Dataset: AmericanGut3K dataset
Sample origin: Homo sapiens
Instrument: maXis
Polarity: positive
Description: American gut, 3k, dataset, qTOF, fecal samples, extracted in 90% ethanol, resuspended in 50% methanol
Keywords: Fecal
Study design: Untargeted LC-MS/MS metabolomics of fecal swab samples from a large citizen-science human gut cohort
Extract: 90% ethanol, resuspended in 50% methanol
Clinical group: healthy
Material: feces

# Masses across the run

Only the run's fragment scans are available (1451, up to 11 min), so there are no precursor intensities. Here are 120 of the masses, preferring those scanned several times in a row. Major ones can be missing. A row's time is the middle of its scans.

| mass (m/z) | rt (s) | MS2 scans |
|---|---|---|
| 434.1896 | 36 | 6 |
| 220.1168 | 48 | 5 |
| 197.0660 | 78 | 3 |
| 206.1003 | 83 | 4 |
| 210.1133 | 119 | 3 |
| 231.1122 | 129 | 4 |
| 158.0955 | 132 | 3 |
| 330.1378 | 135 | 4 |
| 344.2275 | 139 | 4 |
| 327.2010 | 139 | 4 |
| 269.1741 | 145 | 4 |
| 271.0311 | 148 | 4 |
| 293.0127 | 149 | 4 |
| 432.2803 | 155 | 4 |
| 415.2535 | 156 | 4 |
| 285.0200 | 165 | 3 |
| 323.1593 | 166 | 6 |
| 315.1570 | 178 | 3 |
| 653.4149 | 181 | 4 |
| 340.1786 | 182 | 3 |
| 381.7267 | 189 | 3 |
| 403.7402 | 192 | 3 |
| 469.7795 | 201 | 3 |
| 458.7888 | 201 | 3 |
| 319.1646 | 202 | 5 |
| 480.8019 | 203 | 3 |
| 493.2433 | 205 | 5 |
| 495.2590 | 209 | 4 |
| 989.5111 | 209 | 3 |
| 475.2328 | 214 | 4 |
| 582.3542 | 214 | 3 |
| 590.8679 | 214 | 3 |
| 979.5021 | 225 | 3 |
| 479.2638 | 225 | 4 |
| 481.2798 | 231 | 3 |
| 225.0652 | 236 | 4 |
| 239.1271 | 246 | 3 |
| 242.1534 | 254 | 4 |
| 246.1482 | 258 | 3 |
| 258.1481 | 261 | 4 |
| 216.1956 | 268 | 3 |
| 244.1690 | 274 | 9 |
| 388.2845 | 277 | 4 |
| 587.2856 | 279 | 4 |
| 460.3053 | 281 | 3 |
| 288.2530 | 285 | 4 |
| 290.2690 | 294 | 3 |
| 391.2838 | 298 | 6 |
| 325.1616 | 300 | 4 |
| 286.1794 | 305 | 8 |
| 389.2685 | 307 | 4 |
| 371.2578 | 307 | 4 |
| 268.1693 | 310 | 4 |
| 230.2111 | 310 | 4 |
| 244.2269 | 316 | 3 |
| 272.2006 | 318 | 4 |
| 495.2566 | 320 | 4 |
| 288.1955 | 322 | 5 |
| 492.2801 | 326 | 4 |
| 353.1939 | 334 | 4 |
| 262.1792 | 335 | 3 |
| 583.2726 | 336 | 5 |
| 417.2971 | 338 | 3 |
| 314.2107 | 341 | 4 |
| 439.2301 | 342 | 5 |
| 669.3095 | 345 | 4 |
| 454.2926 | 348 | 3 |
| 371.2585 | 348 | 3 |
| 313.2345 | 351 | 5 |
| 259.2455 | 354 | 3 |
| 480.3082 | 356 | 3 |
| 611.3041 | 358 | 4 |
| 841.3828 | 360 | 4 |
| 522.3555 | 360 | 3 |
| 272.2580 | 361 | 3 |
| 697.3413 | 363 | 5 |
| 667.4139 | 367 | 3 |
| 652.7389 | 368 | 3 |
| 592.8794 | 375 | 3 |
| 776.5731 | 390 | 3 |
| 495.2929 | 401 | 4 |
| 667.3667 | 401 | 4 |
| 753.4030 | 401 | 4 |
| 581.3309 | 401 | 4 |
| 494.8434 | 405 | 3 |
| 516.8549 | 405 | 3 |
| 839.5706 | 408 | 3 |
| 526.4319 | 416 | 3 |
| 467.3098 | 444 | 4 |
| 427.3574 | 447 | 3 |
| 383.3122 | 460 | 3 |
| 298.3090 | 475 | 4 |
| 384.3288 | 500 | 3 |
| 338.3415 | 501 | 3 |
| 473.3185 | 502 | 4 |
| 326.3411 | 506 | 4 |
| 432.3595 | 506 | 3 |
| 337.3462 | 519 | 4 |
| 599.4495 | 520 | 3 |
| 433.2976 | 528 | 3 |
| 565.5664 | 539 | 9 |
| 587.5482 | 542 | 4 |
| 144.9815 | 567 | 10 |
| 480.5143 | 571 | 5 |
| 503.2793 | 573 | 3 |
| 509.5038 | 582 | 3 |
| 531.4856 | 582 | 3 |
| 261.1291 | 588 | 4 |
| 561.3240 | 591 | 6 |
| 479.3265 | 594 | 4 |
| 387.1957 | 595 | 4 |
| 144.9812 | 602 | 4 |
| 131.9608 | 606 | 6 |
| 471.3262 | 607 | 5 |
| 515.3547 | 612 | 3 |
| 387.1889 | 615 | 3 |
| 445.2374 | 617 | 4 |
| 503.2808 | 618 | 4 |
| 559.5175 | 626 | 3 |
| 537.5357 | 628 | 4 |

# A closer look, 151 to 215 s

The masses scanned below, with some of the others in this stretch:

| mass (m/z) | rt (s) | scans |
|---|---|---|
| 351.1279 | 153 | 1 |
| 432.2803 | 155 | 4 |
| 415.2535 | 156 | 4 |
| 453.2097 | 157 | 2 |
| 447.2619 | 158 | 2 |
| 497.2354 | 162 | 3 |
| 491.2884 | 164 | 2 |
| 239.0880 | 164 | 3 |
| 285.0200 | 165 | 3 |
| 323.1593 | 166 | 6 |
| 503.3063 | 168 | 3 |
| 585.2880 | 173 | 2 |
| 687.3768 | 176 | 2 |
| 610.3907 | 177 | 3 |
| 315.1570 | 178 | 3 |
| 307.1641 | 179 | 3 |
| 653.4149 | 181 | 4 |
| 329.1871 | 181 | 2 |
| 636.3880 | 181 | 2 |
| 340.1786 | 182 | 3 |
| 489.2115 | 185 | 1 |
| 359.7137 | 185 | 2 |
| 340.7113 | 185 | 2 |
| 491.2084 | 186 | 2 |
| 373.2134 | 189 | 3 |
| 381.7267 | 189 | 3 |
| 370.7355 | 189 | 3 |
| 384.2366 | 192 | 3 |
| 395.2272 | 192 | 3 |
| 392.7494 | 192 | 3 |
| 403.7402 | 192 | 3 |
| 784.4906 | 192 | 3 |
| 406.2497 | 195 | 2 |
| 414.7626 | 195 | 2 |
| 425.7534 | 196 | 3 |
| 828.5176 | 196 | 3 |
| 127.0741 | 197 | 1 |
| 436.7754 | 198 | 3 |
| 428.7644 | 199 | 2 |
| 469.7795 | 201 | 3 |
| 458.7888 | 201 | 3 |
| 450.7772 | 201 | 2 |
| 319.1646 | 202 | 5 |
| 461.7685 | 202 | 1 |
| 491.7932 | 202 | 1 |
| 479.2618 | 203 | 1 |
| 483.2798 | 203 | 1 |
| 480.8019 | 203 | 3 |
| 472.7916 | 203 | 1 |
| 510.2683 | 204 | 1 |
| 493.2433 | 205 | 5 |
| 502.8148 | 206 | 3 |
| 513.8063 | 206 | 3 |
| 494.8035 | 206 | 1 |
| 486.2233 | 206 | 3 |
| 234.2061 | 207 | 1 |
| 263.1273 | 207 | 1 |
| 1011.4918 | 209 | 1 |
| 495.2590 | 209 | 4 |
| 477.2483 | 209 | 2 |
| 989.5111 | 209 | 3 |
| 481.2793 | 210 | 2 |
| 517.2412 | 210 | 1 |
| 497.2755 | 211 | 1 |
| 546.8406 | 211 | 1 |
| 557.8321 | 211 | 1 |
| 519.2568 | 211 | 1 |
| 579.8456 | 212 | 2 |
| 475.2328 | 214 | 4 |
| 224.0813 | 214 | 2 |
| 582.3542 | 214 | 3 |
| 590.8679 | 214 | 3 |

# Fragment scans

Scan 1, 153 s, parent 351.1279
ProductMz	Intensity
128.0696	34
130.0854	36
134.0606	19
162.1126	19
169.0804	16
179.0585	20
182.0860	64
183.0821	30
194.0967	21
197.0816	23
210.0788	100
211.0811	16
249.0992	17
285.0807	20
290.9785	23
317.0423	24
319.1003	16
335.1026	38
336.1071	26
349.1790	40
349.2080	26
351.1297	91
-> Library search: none. Formula: undetermined. Mass differences fit CH4O to 319.1003.

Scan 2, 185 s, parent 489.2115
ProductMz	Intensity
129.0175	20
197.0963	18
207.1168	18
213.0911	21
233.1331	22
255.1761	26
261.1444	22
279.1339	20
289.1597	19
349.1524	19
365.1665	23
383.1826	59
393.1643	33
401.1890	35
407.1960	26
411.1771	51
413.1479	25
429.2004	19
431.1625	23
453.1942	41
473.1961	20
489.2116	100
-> Ion formula probably C26H33O9+. A better scan would help confirm this.

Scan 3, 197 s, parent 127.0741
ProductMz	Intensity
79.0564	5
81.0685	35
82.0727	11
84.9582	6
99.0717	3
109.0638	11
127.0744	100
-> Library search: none. Formula: undetermined. Mass differences fit H2O to 109.0638, CH2O2 to 81.0685.

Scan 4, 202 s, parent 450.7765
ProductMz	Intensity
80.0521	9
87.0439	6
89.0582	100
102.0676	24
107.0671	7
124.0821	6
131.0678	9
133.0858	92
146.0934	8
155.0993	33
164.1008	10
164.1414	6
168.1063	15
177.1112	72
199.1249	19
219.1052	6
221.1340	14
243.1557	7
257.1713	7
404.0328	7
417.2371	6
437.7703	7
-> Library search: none. Formula: undetermined. Low-mass fragments fit 133.0858 C6H13O3+, 87.0439 C4H7O2+.

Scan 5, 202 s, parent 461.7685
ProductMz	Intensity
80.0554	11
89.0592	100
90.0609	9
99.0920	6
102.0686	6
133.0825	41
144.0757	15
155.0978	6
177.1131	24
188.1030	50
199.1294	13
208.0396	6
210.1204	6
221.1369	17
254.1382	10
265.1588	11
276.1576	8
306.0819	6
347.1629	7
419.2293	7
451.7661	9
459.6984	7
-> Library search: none. Formula: undetermined. Low-mass fragments fit 144.0757 C5H10N3O2+, 99.0920 C5H11N2+, 89.0592 C4H9O2+.

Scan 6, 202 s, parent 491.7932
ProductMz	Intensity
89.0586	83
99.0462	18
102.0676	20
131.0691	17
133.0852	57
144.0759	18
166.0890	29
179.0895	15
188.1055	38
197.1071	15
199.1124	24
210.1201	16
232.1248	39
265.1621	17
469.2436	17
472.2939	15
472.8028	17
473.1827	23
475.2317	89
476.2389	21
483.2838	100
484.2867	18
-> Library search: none. Formula: undetermined. Low-mass fragments fit 144.0759 C5H10N3O2+, 89.0586 C4H9O2+.

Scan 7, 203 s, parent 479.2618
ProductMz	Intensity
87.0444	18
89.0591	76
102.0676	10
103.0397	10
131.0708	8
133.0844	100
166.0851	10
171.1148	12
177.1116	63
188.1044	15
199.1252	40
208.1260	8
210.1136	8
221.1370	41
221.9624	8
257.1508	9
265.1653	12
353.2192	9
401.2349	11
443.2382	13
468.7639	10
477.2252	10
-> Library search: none. Formula: undetermined. Mass differences fit 2 H2O to 443.2382. Low-mass fragments fit 89.0591 C4H9O2+, 87.0444 C4H7O2+.

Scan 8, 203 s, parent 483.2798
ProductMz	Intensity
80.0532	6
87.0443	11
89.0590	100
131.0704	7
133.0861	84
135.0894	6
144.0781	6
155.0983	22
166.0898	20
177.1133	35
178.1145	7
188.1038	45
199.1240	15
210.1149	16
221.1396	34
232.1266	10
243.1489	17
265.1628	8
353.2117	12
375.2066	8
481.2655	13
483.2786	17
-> Ion formula probably C22H43O11+. This ion alone may not settle the call.
Assigned peaks: m/z 483.2786 C22H43O11+ precursor; m/z 265.1628 C12H25O6+; m/z 133.0861 C6H13O3+; m/z 131.0704 C6H11O3+; m/z 89.0590 C4H9O2+; m/z 87.0443 C4H7O2+

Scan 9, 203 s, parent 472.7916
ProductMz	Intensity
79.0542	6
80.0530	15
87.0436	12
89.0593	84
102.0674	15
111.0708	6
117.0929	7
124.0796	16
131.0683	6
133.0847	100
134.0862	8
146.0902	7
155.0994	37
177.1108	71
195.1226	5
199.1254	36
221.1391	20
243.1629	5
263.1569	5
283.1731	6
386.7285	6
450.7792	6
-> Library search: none. Formula: undetermined. Low-mass fragments fit 89.0593 C4H9O2+, 87.0436 C4H7O2+, 79.0542 C6H7+.

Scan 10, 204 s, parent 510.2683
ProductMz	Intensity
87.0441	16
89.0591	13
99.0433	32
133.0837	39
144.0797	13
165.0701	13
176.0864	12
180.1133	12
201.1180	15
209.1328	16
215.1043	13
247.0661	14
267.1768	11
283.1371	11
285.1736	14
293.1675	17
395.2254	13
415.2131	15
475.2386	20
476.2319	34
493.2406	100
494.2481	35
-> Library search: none. Formula: undetermined. Mass differences fit NH3 to 493.2406. Low-mass fragments fit 144.0797 C10H10N+, 89.0591 C4H9O2+, 87.0441 C4H7O2+.

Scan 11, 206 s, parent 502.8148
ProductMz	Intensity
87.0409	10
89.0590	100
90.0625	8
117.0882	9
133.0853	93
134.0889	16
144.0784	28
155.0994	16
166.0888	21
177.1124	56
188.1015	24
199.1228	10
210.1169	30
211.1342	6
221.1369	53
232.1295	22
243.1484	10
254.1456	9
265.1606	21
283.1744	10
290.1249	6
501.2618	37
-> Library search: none. Formula: undetermined. Low-mass fragments fit 133.0853 C6H13O3+, 89.0590 C4H9O2+.

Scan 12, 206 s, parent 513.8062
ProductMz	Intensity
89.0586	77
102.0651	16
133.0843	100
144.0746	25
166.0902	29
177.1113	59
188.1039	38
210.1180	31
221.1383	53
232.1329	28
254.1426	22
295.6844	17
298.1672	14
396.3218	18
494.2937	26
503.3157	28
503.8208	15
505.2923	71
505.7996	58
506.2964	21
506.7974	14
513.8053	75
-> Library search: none. Formula: undetermined. Low-mass fragments fit 102.0651 C3H8N3O+, 89.0586 C4H9O2+.

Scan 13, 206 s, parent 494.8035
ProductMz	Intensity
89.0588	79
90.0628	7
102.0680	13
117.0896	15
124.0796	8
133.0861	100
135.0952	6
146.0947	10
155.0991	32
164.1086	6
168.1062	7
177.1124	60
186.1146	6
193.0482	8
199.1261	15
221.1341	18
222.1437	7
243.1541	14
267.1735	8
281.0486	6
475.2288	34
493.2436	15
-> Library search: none. Formula: undetermined. Low-mass fragments fit 133.0861 C6H13O3+, 89.0588 C4H9O2+.

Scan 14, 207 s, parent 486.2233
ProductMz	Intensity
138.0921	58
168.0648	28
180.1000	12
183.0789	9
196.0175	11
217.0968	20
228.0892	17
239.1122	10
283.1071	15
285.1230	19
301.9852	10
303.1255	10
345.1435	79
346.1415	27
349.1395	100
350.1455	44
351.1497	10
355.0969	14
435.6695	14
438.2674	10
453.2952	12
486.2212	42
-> Ion formula probably C25H32N3O7+. A better scan would help confirm this.
Assigned peaks: m/z 486.2212 C25H32N3O7+ precursor; m/z 349.1395 C17H21N2O6+; m/z 346.1415 C22H20NO3+; m/z 345.1435 C18H21N2O5+; m/z 303.1255 C20H17NO2+•; m/z 285.1230 C16H17N2O3+; m/z 283.1071 C16H15N2O3+; m/z 239.1122 C9H19O7+; m/z 228.0892 C13H12N2O2+•; m/z 217.0968 C12H13N2O2+; m/z 183.0789 C13H11O+; m/z 168.0648 C8H10NO3+

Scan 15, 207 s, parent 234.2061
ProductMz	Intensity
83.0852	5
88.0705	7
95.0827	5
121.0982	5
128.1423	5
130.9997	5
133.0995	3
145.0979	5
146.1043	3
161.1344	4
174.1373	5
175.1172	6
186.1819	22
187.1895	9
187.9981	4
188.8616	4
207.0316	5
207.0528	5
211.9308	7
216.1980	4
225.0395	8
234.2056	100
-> Ion formula probably C12H28NO3+. A better scan would help confirm this.

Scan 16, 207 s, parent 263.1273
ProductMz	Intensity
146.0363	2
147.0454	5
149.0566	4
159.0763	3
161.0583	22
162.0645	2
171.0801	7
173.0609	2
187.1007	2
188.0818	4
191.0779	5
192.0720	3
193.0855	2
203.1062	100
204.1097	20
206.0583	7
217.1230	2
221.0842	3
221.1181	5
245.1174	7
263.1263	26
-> Likely formula C15H18O4 ([M+H]+, ion C15H19O4+). A better scan would help confirm this.
Assigned peaks: m/z 263.1263 C15H19O4+ precursor; m/z 203.1062 C13H15O2+ loss of C2H4O2; m/z 171.0801 C12H11O+ loss of C3H8O3; m/z 161.0583 C10H9O2+
Chance of each structure for C15H18O4 [M+H]+: COc1ccc2c(c1C)C(OC(C)=O)CC(C)C2=O (0.17); COc1cc2c(cc1C)C(OC(C)=O)CC(C)C2=O (0.08); not listed (0.75)

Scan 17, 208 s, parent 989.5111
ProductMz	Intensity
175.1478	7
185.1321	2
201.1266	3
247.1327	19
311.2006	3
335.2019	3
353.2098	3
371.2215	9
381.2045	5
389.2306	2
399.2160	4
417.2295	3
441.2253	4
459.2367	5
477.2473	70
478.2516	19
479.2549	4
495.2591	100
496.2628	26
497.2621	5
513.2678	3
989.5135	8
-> Ion formula probably C54H69N8O10+. This ion alone may not settle the call.
Assigned peaks: m/z 989.5135 C54H69N8O10+ precursor; m/z 247.1327 C15H19O3+; m/z 175.1478 C13H19+

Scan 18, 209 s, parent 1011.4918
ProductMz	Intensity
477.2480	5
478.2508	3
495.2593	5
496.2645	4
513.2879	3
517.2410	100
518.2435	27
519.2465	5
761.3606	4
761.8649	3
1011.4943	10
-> Ion formula probably C54H68N8NaO10+.

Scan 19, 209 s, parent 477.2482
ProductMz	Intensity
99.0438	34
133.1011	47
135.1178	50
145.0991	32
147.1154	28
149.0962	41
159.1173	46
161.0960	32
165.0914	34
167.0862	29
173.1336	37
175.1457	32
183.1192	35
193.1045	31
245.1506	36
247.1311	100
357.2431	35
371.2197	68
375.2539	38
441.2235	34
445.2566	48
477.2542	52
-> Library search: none. Formula: undetermined. Low-mass fragments fit 149.0962 C10H13O+, 147.1154 C11H15+, 133.1011 C10H13+, 99.0438 C5H7O2+.

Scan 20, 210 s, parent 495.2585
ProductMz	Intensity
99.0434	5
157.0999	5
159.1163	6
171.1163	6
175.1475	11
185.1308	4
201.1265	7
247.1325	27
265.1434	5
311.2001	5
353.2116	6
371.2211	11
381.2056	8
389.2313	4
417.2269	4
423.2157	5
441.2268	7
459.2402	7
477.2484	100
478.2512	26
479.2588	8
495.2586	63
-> Likely formula C26H38O9 ([M+H]+, ion C26H39O9+).
Assigned peaks: m/z 495.2586 C26H39O9+ precursor; m/z 477.2484 C26H37O8+ loss of H2O; m/z 441.2268 C26H33O6+ loss of 3 H2O; m/z 423.2157 C26H31O5+; m/z 417.2269 C24H33O6+ loss of C2H6O3; m/z 389.2313 C23H33O5+; m/z 381.2056 C24H29O4+; m/z 371.2211 C23H31O4+; m/z 311.2001 C21H27O2+; m/z 265.1434 C15H21O4+; m/z 247.1325 C15H19O3+; m/z 201.1265 C14H17O+; m/z 185.1308 C14H17+; m/z 175.1475 C13H19+; m/z 171.1163 C13H15+; m/z 159.1163 C12H15+; m/z 157.0999 C12H13+; m/z 99.0434 C5H7O2+

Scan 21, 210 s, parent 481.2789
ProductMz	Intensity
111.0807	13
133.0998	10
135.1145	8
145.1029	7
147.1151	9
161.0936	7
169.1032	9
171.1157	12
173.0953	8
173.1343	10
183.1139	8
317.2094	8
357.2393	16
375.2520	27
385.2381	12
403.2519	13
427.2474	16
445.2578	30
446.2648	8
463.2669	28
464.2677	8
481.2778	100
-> Ion formula probably C26H41O8+.
Assigned peaks: m/z 481.2778 C26H41O8+ precursor; m/z 463.2669 C26H39O7+ loss of H2O; m/z 446.2648 C26H38O6+•; m/z 445.2578 C26H37O6+ loss of 2 H2O; m/z 427.2474 C26H35O5+ loss of 3 H2O; m/z 375.2520 C23H35O4+; m/z 357.2393 C23H33O3+; m/z 317.2094 C20H29O3+; m/z 173.0953 C12H13O+; m/z 171.1157 C13H15+; m/z 133.0998 C10H13+; m/z 111.0807 C7H11O+

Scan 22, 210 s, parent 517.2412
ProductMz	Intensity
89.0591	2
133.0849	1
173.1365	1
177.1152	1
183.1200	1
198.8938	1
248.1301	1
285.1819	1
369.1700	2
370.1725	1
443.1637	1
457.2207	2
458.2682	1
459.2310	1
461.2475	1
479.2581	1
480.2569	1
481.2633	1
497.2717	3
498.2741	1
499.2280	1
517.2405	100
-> Elutes with scan 20, and the two masses fit one molecule, C26H38O9, as [M+H]+ there and [M+Na]+ here. The ion is then C26H38NaO9+.

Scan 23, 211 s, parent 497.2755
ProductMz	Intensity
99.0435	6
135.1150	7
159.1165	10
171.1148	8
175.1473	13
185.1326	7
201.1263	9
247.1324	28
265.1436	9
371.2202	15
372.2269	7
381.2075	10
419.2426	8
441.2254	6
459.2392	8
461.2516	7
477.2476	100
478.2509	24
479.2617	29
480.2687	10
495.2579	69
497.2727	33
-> Ion formula probably C26H41O9+. A better scan would help confirm this.

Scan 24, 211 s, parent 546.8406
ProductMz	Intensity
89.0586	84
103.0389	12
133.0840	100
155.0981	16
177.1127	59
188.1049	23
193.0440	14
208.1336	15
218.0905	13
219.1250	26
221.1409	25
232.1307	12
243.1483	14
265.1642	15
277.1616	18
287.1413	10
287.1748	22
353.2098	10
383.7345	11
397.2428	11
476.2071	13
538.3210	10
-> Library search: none. Formula: undetermined. Low-mass fragments fit 103.0389 C4H7O3+, 89.0586 C4H9O2+.

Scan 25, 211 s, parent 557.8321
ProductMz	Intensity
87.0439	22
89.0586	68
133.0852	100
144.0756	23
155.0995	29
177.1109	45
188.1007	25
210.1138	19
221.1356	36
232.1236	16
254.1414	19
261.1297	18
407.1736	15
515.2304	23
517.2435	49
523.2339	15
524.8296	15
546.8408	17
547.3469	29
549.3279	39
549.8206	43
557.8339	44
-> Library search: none. Formula: undetermined. Low-mass fragments fit 144.0756 C5H10N3O2+, 89.0586 C4H9O2+, 87.0439 C4H7O2+.

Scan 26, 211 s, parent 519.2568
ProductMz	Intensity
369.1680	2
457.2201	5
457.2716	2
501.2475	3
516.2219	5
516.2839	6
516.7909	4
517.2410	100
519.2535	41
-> Ion formula probably C26H40NaO9+. This ion alone may not settle the call.

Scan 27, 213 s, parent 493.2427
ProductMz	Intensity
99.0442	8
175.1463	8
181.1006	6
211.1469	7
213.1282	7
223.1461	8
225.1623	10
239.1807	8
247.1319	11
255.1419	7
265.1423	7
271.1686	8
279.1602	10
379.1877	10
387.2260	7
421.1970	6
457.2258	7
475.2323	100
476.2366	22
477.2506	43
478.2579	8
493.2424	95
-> Ion formula probably C26H37O9+.
Assigned peaks: m/z 493.2424 C26H37O9+ precursor; m/z 475.2323 C26H35O8+ loss of H2O; m/z 421.1970 C26H29O5+; m/z 379.1877 C24H27O4+; m/z 271.1686 C18H23O2+; m/z 265.1423 C15H21O4+; m/z 255.1419 C10H23O7+; m/z 247.1319 C15H19O3+; m/z 225.1623 C17H21+; m/z 223.1461 C17H19+; m/z 211.1469 C16H19+; m/z 181.1006 C14H13+; m/z 175.1463 C13H19+; m/z 99.0442 C5H7O2+

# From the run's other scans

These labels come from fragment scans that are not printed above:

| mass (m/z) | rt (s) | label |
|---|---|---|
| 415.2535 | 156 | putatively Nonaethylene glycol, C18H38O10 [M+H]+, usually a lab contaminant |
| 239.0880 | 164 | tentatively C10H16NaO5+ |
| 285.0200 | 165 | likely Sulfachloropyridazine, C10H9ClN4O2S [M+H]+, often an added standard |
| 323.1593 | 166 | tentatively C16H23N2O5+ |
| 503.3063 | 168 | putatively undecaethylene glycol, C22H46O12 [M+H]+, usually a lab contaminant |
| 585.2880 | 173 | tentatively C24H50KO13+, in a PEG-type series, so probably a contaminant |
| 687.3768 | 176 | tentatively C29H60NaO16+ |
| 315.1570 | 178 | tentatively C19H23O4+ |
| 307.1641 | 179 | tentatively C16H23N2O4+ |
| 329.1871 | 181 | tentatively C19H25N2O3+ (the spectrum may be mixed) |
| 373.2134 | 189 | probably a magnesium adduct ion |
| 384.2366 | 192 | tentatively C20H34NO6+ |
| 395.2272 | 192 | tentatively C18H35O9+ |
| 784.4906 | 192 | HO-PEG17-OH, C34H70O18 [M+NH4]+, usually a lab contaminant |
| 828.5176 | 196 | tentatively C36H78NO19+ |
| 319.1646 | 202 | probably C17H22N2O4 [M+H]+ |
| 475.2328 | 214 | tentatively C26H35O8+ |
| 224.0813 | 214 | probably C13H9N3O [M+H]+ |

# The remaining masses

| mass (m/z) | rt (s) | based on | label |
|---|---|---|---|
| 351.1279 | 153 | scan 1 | unassigned |
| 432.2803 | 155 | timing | probably [M+NH4]+ of the molecule that gives 415.2535 (putatively Nonaethylene glycol), usually a lab contaminant |
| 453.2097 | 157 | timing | probably [M+K]+ of the molecule that gives 415.2535 (putatively Nonaethylene glycol), usually a lab contaminant |
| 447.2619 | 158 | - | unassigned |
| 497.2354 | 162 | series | probably an ethoxylated polymer, one of a series 44.026 Da apart in neutral mass |
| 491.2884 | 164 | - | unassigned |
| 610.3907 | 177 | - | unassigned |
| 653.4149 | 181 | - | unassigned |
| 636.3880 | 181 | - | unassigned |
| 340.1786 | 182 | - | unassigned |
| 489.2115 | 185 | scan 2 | tentatively C26H33O9+ |
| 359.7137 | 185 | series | probably an ethoxylated polymer, one of a series 44.026 Da apart in neutral mass |
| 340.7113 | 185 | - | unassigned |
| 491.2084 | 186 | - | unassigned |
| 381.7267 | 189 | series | probably an ethoxylated polymer, one of a series 44.026 Da apart in neutral mass |
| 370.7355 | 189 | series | probably an ethoxylated polymer, one of a series 44.026 Da apart in neutral mass |
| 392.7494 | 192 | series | probably an ethoxylated polymer, one of a series 44.026 Da apart in neutral mass |
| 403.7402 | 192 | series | probably an ethoxylated polymer, one of a series 44.026 Da apart in neutral mass |
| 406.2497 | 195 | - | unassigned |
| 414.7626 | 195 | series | probably an ethoxylated polymer, one of a series 44.026 Da apart in neutral mass |
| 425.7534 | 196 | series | probably an ethoxylated polymer, one of a series 44.026 Da apart in neutral mass |
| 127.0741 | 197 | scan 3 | unassigned |
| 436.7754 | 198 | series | probably an ethoxylated polymer, one of a series 44.026 Da apart in neutral mass |
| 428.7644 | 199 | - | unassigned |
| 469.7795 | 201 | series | probably an ethoxylated polymer, one of a series 44.026 Da apart in neutral mass |
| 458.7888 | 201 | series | probably an ethoxylated polymer, one of a series 44.026 Da apart in neutral mass |
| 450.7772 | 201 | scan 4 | unassigned |
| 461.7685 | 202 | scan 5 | unassigned |
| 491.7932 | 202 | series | probably an ethoxylated polymer, one of a series 44.026 Da apart in neutral mass |
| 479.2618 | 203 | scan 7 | unassigned |
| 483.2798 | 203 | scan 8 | tentatively C22H43O11+ |
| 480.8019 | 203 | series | probably an ethoxylated polymer, one of a series 44.026 Da apart in neutral mass |
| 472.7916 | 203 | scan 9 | unassigned |
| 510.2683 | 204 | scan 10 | unassigned |
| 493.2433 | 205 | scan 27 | tentatively C26H37O9+ |
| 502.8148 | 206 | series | probably an ethoxylated polymer, one of a series 44.026 Da apart in neutral mass |
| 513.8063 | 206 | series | probably an ethoxylated polymer, one of a series 44.026 Da apart in neutral mass |
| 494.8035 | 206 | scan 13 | unassigned |
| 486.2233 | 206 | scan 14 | tentatively C25H32N3O7+ |
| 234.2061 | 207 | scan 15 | tentatively C12H28NO3+ |
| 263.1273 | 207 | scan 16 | probably C15H18O4 [M+H]+ |
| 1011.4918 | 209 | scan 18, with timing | tentatively C54H68N8NaO10+, though it may just be [2M+Na]+ of the molecule that gives 495.2590 (C26H38O9) |
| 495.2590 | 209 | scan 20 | probably C26H38O9 [M+H]+ |
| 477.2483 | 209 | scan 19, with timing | probably [M+H-H2O]+ of the molecule that gives 495.2590 (C26H38O9) |
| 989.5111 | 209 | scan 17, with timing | tentatively C54H69N8O10+, though it may just be [2M+H]+ of the molecule that gives 495.2590 (C26H38O9) |
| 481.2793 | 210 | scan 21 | tentatively C26H41O8+ |
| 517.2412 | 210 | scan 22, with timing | probably [M+Na]+ of the molecule that gives 495.2590 (C26H38O9) |
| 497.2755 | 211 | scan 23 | tentatively C26H41O9+ |
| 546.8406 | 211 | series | probably an ethoxylated polymer, one of a series 44.026 Da apart in neutral mass |
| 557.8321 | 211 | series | probably an ethoxylated polymer, one of a series 44.026 Da apart in neutral mass |
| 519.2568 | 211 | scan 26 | tentatively C26H40NaO9+ |
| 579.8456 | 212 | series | probably an ethoxylated polymer, one of a series 44.026 Da apart in neutral mass |
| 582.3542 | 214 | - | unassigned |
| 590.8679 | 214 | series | probably an ethoxylated polymer, one of a series 44.026 Da apart in neutral mass |

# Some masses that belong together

- At 156 s, 3 masses probably come from one molecule, putatively Nonaethylene glycol (C18H38O10), usually a lab contaminant: 415.2535 [M+H]+, 432.2803 [M+NH4]+ and 453.2097 [M+K]+.
- At 209 s, 3 masses probably come from one molecule, C26H38O9: 495.2590 [M+H]+, 517.2412 [M+Na]+ and 477.2483 [M+H-H2O]+.